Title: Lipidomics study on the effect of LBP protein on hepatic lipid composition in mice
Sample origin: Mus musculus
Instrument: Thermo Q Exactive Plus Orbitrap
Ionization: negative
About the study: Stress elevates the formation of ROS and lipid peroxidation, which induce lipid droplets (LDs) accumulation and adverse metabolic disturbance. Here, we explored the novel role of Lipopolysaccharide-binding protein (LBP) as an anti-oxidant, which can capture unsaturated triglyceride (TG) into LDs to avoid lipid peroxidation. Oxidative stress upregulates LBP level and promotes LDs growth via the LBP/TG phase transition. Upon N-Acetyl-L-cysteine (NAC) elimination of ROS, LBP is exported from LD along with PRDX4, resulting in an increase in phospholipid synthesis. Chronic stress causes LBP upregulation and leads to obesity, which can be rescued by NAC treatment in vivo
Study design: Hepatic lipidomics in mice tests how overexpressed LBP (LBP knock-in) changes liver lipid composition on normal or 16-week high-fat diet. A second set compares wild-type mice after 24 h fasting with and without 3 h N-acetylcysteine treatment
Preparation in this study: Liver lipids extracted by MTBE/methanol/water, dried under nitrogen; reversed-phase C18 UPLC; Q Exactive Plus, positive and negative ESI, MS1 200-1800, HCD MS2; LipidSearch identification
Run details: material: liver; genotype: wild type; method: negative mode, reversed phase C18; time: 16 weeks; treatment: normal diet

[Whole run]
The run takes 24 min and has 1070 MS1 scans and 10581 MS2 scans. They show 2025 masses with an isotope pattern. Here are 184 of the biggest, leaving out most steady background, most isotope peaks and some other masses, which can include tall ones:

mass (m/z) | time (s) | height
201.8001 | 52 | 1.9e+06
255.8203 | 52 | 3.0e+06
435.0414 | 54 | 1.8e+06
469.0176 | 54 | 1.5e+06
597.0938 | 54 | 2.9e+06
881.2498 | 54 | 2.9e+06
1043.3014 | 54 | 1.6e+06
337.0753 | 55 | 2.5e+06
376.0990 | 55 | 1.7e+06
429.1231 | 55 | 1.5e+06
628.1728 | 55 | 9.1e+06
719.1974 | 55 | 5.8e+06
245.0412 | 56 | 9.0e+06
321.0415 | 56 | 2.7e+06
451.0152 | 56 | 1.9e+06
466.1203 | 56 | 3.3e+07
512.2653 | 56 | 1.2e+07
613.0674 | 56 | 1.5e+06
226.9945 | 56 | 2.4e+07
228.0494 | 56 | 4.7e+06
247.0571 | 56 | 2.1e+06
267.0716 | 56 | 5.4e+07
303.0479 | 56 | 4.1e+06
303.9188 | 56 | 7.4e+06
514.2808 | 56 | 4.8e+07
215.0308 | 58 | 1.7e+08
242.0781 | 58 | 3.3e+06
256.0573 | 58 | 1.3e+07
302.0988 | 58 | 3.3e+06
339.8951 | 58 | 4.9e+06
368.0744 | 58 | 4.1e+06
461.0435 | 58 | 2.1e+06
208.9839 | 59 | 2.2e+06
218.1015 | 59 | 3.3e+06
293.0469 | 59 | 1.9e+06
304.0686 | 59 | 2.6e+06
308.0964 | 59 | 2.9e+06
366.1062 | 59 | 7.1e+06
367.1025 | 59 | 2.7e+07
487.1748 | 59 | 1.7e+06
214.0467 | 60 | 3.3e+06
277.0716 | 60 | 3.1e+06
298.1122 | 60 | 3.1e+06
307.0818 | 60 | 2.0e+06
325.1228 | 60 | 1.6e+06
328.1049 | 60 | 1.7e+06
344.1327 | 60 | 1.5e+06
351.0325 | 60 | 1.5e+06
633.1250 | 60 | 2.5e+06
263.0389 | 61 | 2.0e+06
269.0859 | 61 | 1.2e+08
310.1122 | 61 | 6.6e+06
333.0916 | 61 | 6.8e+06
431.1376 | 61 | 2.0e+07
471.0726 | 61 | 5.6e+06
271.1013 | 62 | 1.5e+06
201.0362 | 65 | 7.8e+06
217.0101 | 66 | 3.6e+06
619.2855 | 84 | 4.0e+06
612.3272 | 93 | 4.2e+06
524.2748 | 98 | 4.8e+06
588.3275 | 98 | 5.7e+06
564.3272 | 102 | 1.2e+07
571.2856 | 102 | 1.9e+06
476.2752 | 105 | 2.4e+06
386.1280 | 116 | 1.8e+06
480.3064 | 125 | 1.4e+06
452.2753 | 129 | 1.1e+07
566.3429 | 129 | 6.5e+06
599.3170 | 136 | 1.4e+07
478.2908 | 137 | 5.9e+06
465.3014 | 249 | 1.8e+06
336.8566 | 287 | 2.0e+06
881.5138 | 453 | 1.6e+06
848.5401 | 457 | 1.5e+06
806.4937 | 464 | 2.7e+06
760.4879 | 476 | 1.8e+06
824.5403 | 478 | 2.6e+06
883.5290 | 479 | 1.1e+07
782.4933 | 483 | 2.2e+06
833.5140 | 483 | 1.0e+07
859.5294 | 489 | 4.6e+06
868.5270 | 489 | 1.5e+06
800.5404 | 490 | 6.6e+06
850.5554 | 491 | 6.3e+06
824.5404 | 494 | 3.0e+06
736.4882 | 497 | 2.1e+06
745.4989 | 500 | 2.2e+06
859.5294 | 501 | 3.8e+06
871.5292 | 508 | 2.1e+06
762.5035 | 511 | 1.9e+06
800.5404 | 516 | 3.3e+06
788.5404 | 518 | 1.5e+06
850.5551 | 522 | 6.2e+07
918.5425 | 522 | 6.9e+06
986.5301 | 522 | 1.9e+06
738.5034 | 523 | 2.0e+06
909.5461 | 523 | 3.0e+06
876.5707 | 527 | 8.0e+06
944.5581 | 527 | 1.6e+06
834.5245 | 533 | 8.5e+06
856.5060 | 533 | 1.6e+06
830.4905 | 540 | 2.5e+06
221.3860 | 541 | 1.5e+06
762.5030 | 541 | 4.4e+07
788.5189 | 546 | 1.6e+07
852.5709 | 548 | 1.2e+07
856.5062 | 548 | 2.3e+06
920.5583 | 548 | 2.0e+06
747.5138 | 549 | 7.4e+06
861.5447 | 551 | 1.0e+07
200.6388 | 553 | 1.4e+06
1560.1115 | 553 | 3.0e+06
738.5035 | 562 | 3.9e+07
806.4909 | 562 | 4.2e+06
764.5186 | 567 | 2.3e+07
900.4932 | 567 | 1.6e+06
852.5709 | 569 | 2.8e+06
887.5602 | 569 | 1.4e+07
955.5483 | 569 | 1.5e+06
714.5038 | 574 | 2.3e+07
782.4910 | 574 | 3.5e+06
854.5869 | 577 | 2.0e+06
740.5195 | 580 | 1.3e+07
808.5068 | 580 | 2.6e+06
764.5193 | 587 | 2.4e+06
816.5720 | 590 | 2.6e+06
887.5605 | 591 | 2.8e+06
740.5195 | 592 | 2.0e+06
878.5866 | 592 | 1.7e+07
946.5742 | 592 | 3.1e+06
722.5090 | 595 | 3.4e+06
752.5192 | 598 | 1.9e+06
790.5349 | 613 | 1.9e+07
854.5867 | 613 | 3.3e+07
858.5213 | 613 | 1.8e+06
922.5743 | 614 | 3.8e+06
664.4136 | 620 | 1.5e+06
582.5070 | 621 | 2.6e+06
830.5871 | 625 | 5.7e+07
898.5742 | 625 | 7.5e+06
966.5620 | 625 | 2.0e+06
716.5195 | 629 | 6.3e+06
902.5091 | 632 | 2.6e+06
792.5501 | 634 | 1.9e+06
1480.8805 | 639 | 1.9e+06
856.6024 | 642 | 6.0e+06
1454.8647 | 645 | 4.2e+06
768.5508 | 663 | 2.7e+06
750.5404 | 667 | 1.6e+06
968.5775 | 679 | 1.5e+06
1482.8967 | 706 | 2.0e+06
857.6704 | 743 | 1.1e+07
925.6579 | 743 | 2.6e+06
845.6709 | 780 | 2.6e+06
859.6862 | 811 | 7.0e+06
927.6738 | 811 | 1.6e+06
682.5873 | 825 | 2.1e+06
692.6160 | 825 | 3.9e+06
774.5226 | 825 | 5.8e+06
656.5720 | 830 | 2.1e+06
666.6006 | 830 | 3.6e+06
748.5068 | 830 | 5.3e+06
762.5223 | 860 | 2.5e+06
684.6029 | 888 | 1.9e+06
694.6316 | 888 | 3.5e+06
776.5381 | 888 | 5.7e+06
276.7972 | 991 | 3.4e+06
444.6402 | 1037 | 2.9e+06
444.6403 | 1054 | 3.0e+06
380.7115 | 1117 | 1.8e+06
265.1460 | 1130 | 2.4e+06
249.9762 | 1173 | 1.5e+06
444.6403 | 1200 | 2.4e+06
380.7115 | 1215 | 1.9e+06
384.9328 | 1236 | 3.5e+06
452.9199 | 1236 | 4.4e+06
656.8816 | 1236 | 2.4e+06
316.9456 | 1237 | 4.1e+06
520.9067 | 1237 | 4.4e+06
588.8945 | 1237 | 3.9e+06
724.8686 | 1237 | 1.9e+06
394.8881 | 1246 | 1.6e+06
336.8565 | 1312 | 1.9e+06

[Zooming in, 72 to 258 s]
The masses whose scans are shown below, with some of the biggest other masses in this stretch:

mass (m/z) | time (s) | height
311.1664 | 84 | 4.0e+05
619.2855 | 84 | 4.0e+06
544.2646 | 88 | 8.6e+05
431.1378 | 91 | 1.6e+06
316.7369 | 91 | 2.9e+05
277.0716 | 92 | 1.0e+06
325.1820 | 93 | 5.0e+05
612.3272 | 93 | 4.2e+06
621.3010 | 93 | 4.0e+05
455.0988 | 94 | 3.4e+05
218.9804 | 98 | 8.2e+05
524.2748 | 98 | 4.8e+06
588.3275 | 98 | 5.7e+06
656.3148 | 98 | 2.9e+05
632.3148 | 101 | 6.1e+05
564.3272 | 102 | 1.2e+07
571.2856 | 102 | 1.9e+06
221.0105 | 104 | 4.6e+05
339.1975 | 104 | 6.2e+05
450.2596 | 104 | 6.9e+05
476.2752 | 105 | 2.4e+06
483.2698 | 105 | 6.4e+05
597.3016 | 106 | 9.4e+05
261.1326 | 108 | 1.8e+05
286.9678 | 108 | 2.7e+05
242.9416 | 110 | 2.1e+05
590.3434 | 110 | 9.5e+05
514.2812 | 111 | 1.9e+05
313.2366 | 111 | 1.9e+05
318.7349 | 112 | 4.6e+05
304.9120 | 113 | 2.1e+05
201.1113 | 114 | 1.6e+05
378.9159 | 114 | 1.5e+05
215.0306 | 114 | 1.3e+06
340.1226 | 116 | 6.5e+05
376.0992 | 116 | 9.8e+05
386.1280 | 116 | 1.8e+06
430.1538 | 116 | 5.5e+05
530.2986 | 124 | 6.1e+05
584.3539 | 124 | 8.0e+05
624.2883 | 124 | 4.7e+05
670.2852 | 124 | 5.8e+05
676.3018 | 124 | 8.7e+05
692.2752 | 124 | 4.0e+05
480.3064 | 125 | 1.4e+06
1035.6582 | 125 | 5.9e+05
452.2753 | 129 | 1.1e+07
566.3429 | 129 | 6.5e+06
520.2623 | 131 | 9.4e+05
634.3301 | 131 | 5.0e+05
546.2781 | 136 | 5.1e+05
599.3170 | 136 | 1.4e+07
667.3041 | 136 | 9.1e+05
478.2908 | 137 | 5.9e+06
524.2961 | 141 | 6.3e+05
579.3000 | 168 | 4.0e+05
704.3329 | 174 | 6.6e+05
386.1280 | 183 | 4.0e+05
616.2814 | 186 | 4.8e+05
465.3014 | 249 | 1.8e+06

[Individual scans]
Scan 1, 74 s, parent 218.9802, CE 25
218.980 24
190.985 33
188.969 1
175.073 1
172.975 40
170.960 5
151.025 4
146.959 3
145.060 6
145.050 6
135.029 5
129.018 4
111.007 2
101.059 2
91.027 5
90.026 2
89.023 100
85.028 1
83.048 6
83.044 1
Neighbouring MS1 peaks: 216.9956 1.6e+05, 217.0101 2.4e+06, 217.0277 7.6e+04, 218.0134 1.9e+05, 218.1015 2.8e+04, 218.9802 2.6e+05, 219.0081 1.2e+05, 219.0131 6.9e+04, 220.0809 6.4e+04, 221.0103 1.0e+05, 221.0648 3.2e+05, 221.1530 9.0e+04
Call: Likely inorganic or metal-containing ion.

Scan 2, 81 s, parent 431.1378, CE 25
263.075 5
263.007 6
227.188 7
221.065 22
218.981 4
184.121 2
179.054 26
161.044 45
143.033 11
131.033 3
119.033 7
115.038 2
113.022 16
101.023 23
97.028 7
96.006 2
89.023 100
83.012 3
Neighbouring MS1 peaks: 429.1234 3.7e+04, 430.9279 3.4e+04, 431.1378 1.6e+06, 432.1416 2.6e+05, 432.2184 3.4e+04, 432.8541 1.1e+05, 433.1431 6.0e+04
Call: Best ion formula, uncertain: C15H27O14-.
Annotated peaks: 101.023 = C4H5O3-; 119.033 = C4H7O4-; 143.033 = C6H7O4-; 161.044 = C6H9O5-; 179.054 = C6H11O6-; 221.065 = C8H13O7-; 263.075 = C10H15O8-

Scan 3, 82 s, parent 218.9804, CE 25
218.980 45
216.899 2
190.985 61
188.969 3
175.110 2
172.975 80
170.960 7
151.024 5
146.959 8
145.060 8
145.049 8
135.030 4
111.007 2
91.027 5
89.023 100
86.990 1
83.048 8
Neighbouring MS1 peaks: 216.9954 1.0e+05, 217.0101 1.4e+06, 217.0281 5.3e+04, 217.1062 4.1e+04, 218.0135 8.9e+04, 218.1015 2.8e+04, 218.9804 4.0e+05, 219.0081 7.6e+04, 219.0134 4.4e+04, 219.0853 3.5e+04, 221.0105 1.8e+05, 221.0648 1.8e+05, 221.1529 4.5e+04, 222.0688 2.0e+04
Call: Likely inorganic or metal-containing ion.

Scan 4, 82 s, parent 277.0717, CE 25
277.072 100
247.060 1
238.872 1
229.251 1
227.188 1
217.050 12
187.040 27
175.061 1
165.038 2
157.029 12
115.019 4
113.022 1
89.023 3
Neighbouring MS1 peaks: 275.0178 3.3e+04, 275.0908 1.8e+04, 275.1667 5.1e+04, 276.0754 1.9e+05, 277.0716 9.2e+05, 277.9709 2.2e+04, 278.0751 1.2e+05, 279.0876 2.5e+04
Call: Losses from the precursor: C2H4O2 to 217.050, C6H10O5 to 115.019.

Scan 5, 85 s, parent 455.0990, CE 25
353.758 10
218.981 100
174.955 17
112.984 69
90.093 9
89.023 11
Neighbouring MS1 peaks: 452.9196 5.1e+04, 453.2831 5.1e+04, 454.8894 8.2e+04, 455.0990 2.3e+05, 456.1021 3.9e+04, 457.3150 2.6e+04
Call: Ranked ion formulas (unconfirmed): C22H20FN4O2S2- 0.25.

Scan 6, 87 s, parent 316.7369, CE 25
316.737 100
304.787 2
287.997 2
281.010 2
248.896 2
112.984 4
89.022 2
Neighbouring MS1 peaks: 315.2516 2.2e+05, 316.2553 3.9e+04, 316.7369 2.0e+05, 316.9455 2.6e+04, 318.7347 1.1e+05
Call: Likely inorganic or metal-containing ion. This scan alone may not settle the call.

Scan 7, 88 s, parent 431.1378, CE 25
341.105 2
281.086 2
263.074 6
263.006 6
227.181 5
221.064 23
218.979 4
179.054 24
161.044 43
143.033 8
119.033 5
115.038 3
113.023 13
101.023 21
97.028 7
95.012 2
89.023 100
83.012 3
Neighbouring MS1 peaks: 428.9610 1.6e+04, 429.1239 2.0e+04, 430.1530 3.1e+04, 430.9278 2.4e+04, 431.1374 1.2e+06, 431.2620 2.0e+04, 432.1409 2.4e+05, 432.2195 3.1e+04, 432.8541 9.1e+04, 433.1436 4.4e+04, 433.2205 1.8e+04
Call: Best ion formula, uncertain: C15H27O14-. Much of the strong signal is not assigned to this ion.

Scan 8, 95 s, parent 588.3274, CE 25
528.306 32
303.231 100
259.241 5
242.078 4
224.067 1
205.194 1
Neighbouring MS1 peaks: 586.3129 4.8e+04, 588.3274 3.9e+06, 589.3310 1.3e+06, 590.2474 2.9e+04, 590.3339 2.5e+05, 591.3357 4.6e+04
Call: Lipid: LPC 20:4 (C28H50NO7P, [M+HCOO]-). Double-bond position and branching are not determined.
Annotated peaks: 242.078 = C7H17NO6P-; 259.241 = C19H31-; 303.231 = C20H31O2-; 528.306 = C27H47NO7P- loss of C2H4O2

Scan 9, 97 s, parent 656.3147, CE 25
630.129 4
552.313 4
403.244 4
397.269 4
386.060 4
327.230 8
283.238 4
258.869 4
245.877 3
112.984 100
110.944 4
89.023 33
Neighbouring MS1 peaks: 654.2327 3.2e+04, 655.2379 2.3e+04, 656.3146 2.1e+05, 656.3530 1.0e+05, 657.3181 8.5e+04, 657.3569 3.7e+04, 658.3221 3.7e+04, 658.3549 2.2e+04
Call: Appears at about the same time as scan 8, and together they fit one molecule, C28H50NO7P, as [M+HCOO]- there and [M+HCOO+HCOONa]- here. That would make the ion C30H52NNaO11P-.
Annotated peaks: 112.984 = C2H2NaO4-; 327.230 = C22H31O2-

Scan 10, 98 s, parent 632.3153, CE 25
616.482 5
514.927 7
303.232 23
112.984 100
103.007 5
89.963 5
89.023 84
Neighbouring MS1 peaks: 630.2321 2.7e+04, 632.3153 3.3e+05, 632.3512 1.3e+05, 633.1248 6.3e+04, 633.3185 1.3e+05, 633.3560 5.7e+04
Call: Composition C28H52NNaO11P-; not identified further. Another ion of the same compound would help confirm this.
Annotated peaks: 112.984 = C2H2NaO4-; 303.232 = C20H31O2-

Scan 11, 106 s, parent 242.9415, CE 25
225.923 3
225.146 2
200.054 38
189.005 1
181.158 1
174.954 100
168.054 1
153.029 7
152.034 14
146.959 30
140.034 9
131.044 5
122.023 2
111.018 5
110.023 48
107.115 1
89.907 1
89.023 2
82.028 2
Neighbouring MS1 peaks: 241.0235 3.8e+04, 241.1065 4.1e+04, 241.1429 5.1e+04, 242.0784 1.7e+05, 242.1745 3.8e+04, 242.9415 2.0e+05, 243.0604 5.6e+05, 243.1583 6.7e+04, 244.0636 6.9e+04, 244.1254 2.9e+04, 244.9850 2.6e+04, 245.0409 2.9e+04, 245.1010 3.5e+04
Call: Likely inorganic or metal-containing ion. The spectrum may be mixed.

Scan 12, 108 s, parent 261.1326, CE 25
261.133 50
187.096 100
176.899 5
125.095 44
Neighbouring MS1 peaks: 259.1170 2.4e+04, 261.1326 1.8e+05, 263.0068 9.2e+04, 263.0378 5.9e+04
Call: Best ion formula, uncertain: C12H21O6-.
Annotated peaks: 125.095 = C8H13O-; 187.096 = C9H15O4- loss of C3H6O2; 261.133 = C12H21O6- (precursor)

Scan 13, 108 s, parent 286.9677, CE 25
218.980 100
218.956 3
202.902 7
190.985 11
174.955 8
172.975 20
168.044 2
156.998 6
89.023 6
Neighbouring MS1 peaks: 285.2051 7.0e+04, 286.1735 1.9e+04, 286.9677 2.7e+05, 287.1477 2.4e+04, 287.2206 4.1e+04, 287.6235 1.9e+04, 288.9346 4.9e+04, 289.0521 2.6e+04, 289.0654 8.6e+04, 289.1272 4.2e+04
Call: Likely inorganic or metal-containing ion.

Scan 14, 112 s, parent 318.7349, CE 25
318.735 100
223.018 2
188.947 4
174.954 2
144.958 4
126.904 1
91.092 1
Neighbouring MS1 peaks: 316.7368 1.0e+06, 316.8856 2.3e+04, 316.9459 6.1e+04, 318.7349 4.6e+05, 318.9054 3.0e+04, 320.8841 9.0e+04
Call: Likely inorganic or metal-containing ion.

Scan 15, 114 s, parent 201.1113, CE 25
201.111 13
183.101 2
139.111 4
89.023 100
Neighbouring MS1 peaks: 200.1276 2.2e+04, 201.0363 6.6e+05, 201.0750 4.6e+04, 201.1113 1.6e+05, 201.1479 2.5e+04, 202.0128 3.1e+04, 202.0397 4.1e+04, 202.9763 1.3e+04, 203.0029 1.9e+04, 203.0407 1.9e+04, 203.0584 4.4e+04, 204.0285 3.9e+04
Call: Best ion formula, uncertain: C10H17O4-. Much of the strong signal is not assigned to this ion. The spectrum may be mixed.

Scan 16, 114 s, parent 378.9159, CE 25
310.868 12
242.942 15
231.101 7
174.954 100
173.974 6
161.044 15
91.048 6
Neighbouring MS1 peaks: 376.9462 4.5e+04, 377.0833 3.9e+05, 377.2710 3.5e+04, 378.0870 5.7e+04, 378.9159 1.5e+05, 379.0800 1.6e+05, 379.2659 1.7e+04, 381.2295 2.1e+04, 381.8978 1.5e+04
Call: Likely inorganic or metal-containing ion. The spectrum may be mixed.

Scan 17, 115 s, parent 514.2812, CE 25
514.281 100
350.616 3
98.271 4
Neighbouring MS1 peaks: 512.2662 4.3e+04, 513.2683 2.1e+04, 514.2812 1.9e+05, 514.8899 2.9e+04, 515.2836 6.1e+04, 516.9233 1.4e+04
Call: Best ion formula, uncertain: C26H44NO7S-. This scan alone may not settle the call.

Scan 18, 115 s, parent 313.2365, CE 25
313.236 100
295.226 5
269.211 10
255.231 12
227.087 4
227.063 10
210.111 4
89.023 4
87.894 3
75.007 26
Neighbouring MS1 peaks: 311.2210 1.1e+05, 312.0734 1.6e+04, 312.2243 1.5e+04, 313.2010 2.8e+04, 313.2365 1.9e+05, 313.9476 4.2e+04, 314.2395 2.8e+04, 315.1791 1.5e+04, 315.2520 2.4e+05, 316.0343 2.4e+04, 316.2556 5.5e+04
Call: C18H33O4-; most likely C18H34O4 as [M-H]-. No structure assigned.

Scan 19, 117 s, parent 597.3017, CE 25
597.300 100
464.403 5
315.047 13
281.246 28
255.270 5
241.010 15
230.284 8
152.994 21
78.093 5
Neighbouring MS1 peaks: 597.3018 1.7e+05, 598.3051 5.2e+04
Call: [M-H]- of LPI 18:1, C27H51O12P (rule-based lipid annotation). Double-bond position and branching are not determined.
Annotated peaks: 152.994 = C3H6O5P-; 241.010 = C6H10O8P-; 281.246 = C18H33O2-; 315.047 = C9H16O10P-; 597.300 = C27H50O12P- (precursor)

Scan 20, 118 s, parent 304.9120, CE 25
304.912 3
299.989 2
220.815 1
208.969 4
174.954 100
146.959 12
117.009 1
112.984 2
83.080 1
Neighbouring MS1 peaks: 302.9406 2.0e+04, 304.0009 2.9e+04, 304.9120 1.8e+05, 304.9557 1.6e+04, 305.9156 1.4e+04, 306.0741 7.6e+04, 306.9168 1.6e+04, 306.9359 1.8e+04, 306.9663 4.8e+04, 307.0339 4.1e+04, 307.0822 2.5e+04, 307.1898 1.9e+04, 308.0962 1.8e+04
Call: Likely inorganic or metal-containing ion.

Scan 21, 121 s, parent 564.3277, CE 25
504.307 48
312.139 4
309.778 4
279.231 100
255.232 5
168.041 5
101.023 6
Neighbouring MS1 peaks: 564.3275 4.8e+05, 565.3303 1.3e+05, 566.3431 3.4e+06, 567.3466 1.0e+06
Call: Lipid: LPC 18:2 (C26H50NO7P, [M+HCOO]-). The chain is known only by its carbons and double bonds.
Annotated peaks: 279.231 = C18H31O2-; 504.307 = C25H47NO7P- loss of C2H4O2

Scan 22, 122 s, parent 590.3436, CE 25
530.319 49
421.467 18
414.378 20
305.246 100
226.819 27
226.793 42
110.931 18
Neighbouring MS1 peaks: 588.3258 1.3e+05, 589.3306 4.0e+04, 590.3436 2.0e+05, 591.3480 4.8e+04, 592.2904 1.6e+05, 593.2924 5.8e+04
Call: Fragments are those of a lysophosphatidylcholine. Mass fits LPC 20:3, C28H52NO7P, as [M+HCOO]-. Double-bond position and branching are not determined.
Annotated peaks: 305.246 = C20H33O2-

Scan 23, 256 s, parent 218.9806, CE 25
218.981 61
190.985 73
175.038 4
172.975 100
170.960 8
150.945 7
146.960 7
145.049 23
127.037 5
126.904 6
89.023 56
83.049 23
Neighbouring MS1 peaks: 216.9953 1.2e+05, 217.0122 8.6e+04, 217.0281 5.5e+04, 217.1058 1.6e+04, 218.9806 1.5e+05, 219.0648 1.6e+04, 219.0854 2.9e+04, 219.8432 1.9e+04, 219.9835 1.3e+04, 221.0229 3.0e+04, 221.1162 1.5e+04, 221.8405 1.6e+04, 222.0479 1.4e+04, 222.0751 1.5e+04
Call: Likely inorganic or metal-containing ion.

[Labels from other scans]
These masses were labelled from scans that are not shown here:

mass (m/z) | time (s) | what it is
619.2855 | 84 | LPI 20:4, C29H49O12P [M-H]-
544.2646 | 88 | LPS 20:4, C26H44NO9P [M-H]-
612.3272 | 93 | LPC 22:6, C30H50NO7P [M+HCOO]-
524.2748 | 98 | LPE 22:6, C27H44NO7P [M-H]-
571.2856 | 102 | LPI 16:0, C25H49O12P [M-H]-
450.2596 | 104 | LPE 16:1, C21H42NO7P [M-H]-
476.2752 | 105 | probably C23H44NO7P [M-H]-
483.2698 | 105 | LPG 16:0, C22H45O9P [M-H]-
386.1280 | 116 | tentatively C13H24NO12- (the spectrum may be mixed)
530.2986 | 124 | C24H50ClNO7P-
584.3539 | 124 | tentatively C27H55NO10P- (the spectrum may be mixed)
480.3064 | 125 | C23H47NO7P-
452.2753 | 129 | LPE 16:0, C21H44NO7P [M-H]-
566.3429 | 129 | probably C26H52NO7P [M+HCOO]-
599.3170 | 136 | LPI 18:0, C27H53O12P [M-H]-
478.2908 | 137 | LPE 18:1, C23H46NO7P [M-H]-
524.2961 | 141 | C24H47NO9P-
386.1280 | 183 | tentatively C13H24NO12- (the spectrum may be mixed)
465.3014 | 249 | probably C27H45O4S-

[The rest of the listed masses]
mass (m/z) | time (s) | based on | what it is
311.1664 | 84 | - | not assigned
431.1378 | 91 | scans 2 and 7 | tentatively C15H27O14-
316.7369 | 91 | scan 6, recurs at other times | probably an inorganic or metal-containing ion (perhaps background, or a peak's tail)
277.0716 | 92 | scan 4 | not assigned
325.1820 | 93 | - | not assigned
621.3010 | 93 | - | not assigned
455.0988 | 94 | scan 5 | not assigned
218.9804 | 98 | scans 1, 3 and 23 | probably an inorganic or metal-containing ion
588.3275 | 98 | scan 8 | LPC 20:4, C28H50NO7P [M+HCOO]-
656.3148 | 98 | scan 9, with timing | probably [M+HCOO+HCOONa]- of the molecule that gives 588.3275 (LPC 20:4)
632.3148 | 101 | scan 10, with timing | probably [M+HCOO+HCOONa]- of the molecule that gives 564.3272 (LPC 18:2)
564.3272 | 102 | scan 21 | LPC 18:2, C26H50NO7P [M+HCOO]-
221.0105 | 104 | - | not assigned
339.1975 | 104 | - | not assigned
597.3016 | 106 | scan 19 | LPI 18:1, C27H51O12P [M-H]-
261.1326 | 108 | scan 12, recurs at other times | tentatively C12H21O6- (perhaps background, or a peak's tail)
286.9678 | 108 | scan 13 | probably an inorganic or metal-containing ion
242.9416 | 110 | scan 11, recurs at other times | probably an inorganic or metal-containing ion (perhaps background, or a peak's tail)
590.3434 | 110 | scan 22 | LPC 20:3, C28H52NO7P [M+HCOO]-
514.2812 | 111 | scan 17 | tentatively C26H44NO7S-
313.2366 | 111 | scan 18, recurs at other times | probably C18H34O4 [M-H]- (perhaps background, or a peak's tail)
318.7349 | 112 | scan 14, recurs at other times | probably an inorganic or metal-containing ion (perhaps background, or a peak's tail)
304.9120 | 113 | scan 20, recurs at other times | probably an inorganic or metal-containing ion (perhaps background, or a peak's tail)
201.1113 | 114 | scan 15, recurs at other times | tentatively C10H17O4- (the spectrum may be mixed) (perhaps background, or a peak's tail)
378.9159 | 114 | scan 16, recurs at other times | probably an inorganic or metal-containing ion (perhaps background, or a peak's tail)
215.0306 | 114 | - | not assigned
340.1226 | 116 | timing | probably [M-H]- of the molecule that gives 386.1280 (tentatively C12H23NO10)
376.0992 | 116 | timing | probably [M+Cl]- of the molecule that gives 386.1280 (tentatively C12H23NO10)
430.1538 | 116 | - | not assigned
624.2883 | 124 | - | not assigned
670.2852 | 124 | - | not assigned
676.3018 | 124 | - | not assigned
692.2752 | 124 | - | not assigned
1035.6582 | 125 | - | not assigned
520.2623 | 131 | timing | probably [M-H+HCOONa]- of the molecule that gives 452.2753 (LPE 16:0)
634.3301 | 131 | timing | probably [M+HCOO+HCOONa]- of the molecule that gives 566.3429 (C26H52NO7P)
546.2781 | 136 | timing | probably [M-H+HCOONa]- of the molecule that gives 478.2908 (LPE 18:1)
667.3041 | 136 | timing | probably [M-H+HCOONa]- of the molecule that gives 599.3170 (LPI 18:0)
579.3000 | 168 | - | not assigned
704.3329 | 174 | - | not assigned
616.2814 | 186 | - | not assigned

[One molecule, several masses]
- At 98 s, 2 masses probably come from one molecule, LPC 20:4 (C28H50NO7P): 588.3275 [M+HCOO]- and 656.3148 [M+HCOO+HCOONa]-.
- At 102 s, 2 masses probably come from one molecule, LPC 18:2 (C26H50NO7P): 564.3272 [M+HCOO]- and 632.3148 [M+HCOO+HCOONa]-.
- At 116 s, 3 masses probably come from one molecule, C12H23NO10: 386.1280 [M+HCOO]-, 340.1226 [M-H]- and 376.0992 [M+Cl]-.
- At 129 s, 2 masses probably come from one molecule, LPE 16:0 (C21H44NO7P): 452.2753 [M-H]- and 520.2623 [M-H+HCOONa]-.
- At 129 s, 2 masses probably come from one molecule, C26H52NO7P: 566.3429 [M+HCOO]- and 634.3301 [M+HCOO+HCOONa]-.
- At 136 s, 2 masses probably come from one molecule, LPI 18:0 (C27H53O12P): 599.3170 [M-H]- and 667.3041 [M-H+HCOONa]-.
- At 137 s, 2 masses probably come from one molecule, LPE 18:1 (C23H46NO7P): 478.2908 [M-H]- and 546.2781 [M-H+HCOONa]-.